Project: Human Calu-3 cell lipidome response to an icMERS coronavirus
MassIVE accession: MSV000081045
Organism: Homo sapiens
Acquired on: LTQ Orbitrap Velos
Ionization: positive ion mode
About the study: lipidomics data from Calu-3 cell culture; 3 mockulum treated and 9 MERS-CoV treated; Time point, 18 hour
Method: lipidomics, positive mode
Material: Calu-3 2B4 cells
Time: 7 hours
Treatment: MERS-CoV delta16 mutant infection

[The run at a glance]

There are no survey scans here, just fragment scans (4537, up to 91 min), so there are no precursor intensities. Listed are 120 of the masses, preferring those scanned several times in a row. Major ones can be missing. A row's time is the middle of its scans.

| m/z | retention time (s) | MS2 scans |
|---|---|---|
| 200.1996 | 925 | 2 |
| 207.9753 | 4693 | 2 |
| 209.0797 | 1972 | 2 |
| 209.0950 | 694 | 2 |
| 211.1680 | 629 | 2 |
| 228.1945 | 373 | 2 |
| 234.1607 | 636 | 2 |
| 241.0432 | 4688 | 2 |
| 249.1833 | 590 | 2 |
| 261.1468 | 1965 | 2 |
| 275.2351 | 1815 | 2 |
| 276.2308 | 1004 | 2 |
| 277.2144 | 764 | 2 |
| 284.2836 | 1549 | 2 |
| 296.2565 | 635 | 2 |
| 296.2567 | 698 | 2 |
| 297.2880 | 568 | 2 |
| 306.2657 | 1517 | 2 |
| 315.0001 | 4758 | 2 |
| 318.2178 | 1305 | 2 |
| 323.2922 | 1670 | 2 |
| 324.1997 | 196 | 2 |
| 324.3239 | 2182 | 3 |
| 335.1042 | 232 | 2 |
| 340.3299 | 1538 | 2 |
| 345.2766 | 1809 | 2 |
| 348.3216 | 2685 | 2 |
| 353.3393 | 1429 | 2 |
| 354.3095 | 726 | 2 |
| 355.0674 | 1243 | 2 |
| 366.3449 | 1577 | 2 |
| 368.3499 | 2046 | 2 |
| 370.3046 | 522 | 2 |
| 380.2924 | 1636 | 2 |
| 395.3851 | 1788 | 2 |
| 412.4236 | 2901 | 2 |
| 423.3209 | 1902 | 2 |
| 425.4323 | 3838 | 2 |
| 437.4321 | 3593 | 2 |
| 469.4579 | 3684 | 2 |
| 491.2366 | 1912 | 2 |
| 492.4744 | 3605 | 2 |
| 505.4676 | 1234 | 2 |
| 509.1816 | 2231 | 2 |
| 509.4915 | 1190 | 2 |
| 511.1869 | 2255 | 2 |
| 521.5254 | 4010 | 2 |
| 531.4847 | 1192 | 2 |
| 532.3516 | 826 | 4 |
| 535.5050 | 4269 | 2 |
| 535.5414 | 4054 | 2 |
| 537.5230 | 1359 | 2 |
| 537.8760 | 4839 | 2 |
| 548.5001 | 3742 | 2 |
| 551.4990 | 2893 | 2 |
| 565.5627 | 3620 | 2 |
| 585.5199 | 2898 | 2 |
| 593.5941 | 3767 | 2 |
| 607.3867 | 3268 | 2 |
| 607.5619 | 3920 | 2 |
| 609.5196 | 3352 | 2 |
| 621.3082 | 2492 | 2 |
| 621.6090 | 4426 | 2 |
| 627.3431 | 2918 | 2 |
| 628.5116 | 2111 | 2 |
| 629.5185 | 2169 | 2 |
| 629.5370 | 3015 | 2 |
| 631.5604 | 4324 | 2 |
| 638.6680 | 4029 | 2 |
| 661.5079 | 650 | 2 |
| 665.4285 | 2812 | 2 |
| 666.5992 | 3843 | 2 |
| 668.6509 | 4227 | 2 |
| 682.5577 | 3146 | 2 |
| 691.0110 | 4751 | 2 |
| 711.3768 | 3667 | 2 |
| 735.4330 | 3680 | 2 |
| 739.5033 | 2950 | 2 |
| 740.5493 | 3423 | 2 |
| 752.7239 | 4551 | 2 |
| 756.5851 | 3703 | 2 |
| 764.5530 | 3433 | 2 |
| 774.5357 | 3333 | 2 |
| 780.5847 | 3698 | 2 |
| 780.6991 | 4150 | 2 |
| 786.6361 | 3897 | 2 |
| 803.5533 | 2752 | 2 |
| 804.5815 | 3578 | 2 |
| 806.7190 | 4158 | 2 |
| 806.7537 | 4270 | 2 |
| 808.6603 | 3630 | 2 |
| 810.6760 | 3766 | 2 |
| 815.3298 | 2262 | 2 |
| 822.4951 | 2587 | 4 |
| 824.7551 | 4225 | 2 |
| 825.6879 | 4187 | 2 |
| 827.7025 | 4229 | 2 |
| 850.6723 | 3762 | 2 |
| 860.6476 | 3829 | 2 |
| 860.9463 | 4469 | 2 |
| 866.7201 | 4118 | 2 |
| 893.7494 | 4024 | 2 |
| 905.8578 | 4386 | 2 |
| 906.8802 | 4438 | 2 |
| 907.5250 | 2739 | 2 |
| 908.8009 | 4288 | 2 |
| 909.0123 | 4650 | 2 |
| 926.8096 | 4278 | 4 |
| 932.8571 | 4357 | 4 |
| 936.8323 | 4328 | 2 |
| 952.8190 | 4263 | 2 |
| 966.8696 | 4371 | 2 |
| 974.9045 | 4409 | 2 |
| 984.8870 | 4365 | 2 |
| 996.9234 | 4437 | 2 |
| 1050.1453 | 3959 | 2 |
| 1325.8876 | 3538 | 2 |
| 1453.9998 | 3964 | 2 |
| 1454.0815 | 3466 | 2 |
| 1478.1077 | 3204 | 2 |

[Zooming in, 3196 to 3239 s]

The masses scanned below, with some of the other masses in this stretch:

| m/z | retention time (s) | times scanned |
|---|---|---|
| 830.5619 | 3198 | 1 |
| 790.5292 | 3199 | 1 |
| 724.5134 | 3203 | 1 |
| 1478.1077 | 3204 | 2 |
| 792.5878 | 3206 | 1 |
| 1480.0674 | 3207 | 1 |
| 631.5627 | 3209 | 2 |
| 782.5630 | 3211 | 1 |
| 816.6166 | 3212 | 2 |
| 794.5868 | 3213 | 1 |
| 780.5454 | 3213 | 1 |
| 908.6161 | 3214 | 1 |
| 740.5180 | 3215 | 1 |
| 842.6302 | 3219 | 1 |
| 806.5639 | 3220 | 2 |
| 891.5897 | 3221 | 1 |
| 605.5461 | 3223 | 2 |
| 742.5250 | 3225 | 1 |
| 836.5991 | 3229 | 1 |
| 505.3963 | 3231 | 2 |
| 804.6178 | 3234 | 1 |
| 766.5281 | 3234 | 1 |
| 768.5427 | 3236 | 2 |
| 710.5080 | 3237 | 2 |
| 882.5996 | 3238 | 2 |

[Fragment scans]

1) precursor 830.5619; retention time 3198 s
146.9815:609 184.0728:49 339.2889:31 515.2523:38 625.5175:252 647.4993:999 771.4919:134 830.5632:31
Likely formula C46H82NO8P ([M+Na]+, ion C46H82NNaO8P+). Class: Glycerophospholipids.
Fragment ions: 830.5632 C46H82NNaO8P+ precursor; 771.4919 C43H73NaO8P+ (C3H9N lost); 146.9815 C2H5NaO4P+

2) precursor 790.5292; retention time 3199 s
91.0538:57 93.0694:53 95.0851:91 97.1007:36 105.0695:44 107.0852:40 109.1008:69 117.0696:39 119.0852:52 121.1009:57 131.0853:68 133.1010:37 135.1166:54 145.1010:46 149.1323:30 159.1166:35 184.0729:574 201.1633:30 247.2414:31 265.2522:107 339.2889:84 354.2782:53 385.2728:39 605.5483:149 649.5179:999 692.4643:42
Tentative composition C45H77NO8P+. A better scan would help confirm this.
Fragment ions: 692.4643 C39H67NO7P+ (C6H10O lost); 649.5179 C43H69O4+; 605.5483 C39H73O4+; 354.2782 C24H36NO+; 339.2889 C21H39O3+; 265.2522 C18H33O+; 184.0729 C5H15NO4P+; 145.1010 C11H13+; 135.1166 C10H15+; 131.0853 C10H11+; 121.1009 C9H13+; 119.0852 C9H11+; 109.1008 C8H13+; 107.0852 C8H11+; 105.0695 C8H9+; 95.0851 C7H11+; 93.0694 C7H9+; 91.0538 C7H7+

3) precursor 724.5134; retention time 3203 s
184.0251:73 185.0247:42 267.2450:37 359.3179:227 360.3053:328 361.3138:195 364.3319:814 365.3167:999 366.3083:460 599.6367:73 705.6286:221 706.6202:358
Tentative composition C41H73NO7P+. What was isolated is the M+2 isotope of that ion.

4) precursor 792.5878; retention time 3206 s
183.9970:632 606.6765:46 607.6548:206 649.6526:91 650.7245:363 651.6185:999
Tentative composition C46H83NO7P+. A better scan would help confirm this. Much of the strong signal is not assigned to this ion.

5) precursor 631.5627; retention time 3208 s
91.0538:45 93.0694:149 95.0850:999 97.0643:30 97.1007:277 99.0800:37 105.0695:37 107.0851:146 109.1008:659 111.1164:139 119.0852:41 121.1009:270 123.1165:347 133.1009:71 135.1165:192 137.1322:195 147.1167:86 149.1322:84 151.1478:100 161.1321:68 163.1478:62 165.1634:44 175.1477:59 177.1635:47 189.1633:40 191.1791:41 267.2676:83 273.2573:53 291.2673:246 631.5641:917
Tentative composition C41H75O4+.
Fragment ions: 631.5641 C41H75O4+ precursor; 291.2673 C20H35O+; 273.2573 C20H33+; 267.2676 C18H35O+; 191.1791 C14H23+; 177.1635 C13H21+; 175.1477 C13H19+; 165.1634 C12H21+; 163.1478 C12H19+; 161.1321 C12H17+; 151.1478 C11H19+; 149.1322 C11H17+; 147.1167 C11H15+; 137.1322 C10H17+; 135.1165 C10H15+; 133.1009 C10H13+; 123.1165 C9H15+; 121.1009 C9H13+; 119.0852 C9H11+; 111.1164 C8H15+; 109.1008 C8H13+; 107.0851 C8H11+; 97.1007 C7H13+; 95.0850 C7H11+; 93.0694 C7H9+; 91.0538 C7H7+

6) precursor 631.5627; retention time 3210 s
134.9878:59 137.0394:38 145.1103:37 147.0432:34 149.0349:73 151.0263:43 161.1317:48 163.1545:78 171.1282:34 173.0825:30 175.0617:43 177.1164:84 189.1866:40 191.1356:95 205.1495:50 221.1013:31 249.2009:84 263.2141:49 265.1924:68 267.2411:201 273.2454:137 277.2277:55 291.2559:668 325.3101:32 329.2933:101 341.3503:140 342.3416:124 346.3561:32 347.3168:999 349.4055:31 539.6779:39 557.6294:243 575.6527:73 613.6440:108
Tentative composition C41H75O4+. A better scan would help confirm this.

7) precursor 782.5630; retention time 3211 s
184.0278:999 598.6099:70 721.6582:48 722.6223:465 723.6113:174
Tentative composition C44H81NO8P+. Class: Glycerophospholipids. A better scan would help confirm this.
Fragment ions: 184.0278 C8H9O3P+•

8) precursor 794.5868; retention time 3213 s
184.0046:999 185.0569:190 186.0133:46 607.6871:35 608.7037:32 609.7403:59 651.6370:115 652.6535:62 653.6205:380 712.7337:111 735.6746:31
Tentative composition C42H85NO10P+. A better scan would help confirm this.

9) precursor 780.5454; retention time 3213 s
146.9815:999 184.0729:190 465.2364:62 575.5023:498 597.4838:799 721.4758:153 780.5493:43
Likely formula C42H80NO8P ([M+Na]+, ion C42H80NNaO8P+). Class: Glycerophospholipids.
Fragment ions: 780.5493 C42H80NNaO8P+ precursor; 721.4758 C39H71NaO8P+ (C3H9N lost); 575.5023 C37H67O4+; 465.2364 C23H39NaO6P+; 146.9815 C2H5NaO4P+

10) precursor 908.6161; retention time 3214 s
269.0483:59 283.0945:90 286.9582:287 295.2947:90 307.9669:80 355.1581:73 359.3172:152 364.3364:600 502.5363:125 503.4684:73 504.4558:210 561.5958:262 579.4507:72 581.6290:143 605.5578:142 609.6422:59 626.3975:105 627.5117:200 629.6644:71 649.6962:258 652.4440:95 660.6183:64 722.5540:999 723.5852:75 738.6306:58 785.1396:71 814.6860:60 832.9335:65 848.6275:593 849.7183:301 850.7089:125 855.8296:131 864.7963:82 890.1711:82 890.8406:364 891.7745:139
Tentative composition C47H91NO13P+. A better scan would help confirm this.

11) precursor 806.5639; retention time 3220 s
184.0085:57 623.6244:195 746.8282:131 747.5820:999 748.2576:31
Tentative composition C46H81NO8P+.

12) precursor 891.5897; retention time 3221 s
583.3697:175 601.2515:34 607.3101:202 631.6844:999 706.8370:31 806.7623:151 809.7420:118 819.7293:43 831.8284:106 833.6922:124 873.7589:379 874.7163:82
Tentative composition C47H88O13P+. This ion alone may not settle the call. Much of the strong signal is not assigned to this ion.

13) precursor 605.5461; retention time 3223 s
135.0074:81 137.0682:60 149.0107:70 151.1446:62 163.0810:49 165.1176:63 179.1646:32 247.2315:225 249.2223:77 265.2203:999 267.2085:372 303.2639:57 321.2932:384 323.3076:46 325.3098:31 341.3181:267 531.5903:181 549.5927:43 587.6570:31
Tentative composition C39H73O4+.

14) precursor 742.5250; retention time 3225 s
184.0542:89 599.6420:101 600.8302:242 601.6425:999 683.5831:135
Tentative composition C41H75NO8P+. What was isolated is the M+2 isotope of that ion.

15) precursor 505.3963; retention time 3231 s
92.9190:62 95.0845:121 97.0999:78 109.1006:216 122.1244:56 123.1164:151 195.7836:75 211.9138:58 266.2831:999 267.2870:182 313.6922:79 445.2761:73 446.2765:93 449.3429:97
Tentative composition C30H53N2O4+. A better scan would help confirm this.
Fragment ions: 266.2831 C18H36N+; 123.1164 C9H15+; 109.1006 C8H13+; 95.0845 C7H11+

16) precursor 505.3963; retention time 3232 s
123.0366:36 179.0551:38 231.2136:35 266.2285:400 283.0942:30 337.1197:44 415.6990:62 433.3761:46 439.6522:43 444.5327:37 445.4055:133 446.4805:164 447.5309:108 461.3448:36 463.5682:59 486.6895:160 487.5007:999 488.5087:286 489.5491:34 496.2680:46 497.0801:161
Tentative composition C30H53N2O4+. A better scan would help confirm this.

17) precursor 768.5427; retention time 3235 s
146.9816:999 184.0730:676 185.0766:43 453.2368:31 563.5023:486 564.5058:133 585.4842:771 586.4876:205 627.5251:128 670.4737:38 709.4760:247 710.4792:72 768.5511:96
Tentative composition C41H80NNaO8P+. Class: Glycerophospholipids.
Fragment ions: 768.5511 C41H80NNaO8P+ precursor; 709.4760 C38H71NaO8P+ (C3H9N lost); 563.5023 C36H67O4+; 146.9816 C2H5NaO4P+

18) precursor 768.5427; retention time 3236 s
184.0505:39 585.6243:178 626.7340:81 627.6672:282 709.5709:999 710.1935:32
Tentative composition C41H80NNaO8P+. A better scan would help confirm this. Much of the strong signal is not assigned to this ion.

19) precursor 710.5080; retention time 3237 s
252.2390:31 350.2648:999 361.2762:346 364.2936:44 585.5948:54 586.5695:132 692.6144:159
Ion formula C40H73NO7P+; adduct and structure open. A better scan would help confirm this.

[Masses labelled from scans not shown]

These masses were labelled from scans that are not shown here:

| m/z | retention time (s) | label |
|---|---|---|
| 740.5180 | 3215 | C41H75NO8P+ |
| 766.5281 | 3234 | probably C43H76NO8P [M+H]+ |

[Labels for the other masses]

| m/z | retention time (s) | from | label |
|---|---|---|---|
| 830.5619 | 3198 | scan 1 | probably C46H82NO8P [M+Na]+ |
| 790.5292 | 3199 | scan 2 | tentatively C45H77NO8P+ |
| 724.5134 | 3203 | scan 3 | perhaps an isotope peak of C41H73NO7P+ |
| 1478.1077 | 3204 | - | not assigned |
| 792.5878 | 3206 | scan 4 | tentatively C46H83NO7P+ (the spectrum may be mixed) |
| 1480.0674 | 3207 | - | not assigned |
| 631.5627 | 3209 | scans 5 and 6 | tentatively C41H75O4+ |
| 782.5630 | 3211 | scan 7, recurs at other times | tentatively C44H81NO8P+ (perhaps background, or a peak's tail) |
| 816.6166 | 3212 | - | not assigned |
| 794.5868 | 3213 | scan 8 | tentatively C42H85NO10P+ |
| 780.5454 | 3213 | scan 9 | probably C42H80NO8P [M+Na]+ |
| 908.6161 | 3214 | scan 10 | tentatively C47H91NO13P+ |
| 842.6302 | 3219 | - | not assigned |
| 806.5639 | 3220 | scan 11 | tentatively C46H81NO8P+ |
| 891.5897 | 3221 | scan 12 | tentatively C47H88O13P+ (the spectrum may be mixed) |
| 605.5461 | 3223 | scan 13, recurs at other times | tentatively C39H73O4+ (perhaps background, or a peak's tail) |
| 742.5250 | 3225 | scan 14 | perhaps an isotope peak of C41H75NO8P+ |
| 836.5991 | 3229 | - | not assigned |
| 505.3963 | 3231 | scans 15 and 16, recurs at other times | tentatively C30H53N2O4+ (perhaps background, or a peak's tail) |
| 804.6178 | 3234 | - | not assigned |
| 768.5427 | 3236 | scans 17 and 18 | tentatively C41H80NNaO8P+ |
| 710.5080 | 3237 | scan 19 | probably C40H73NO7P+ |
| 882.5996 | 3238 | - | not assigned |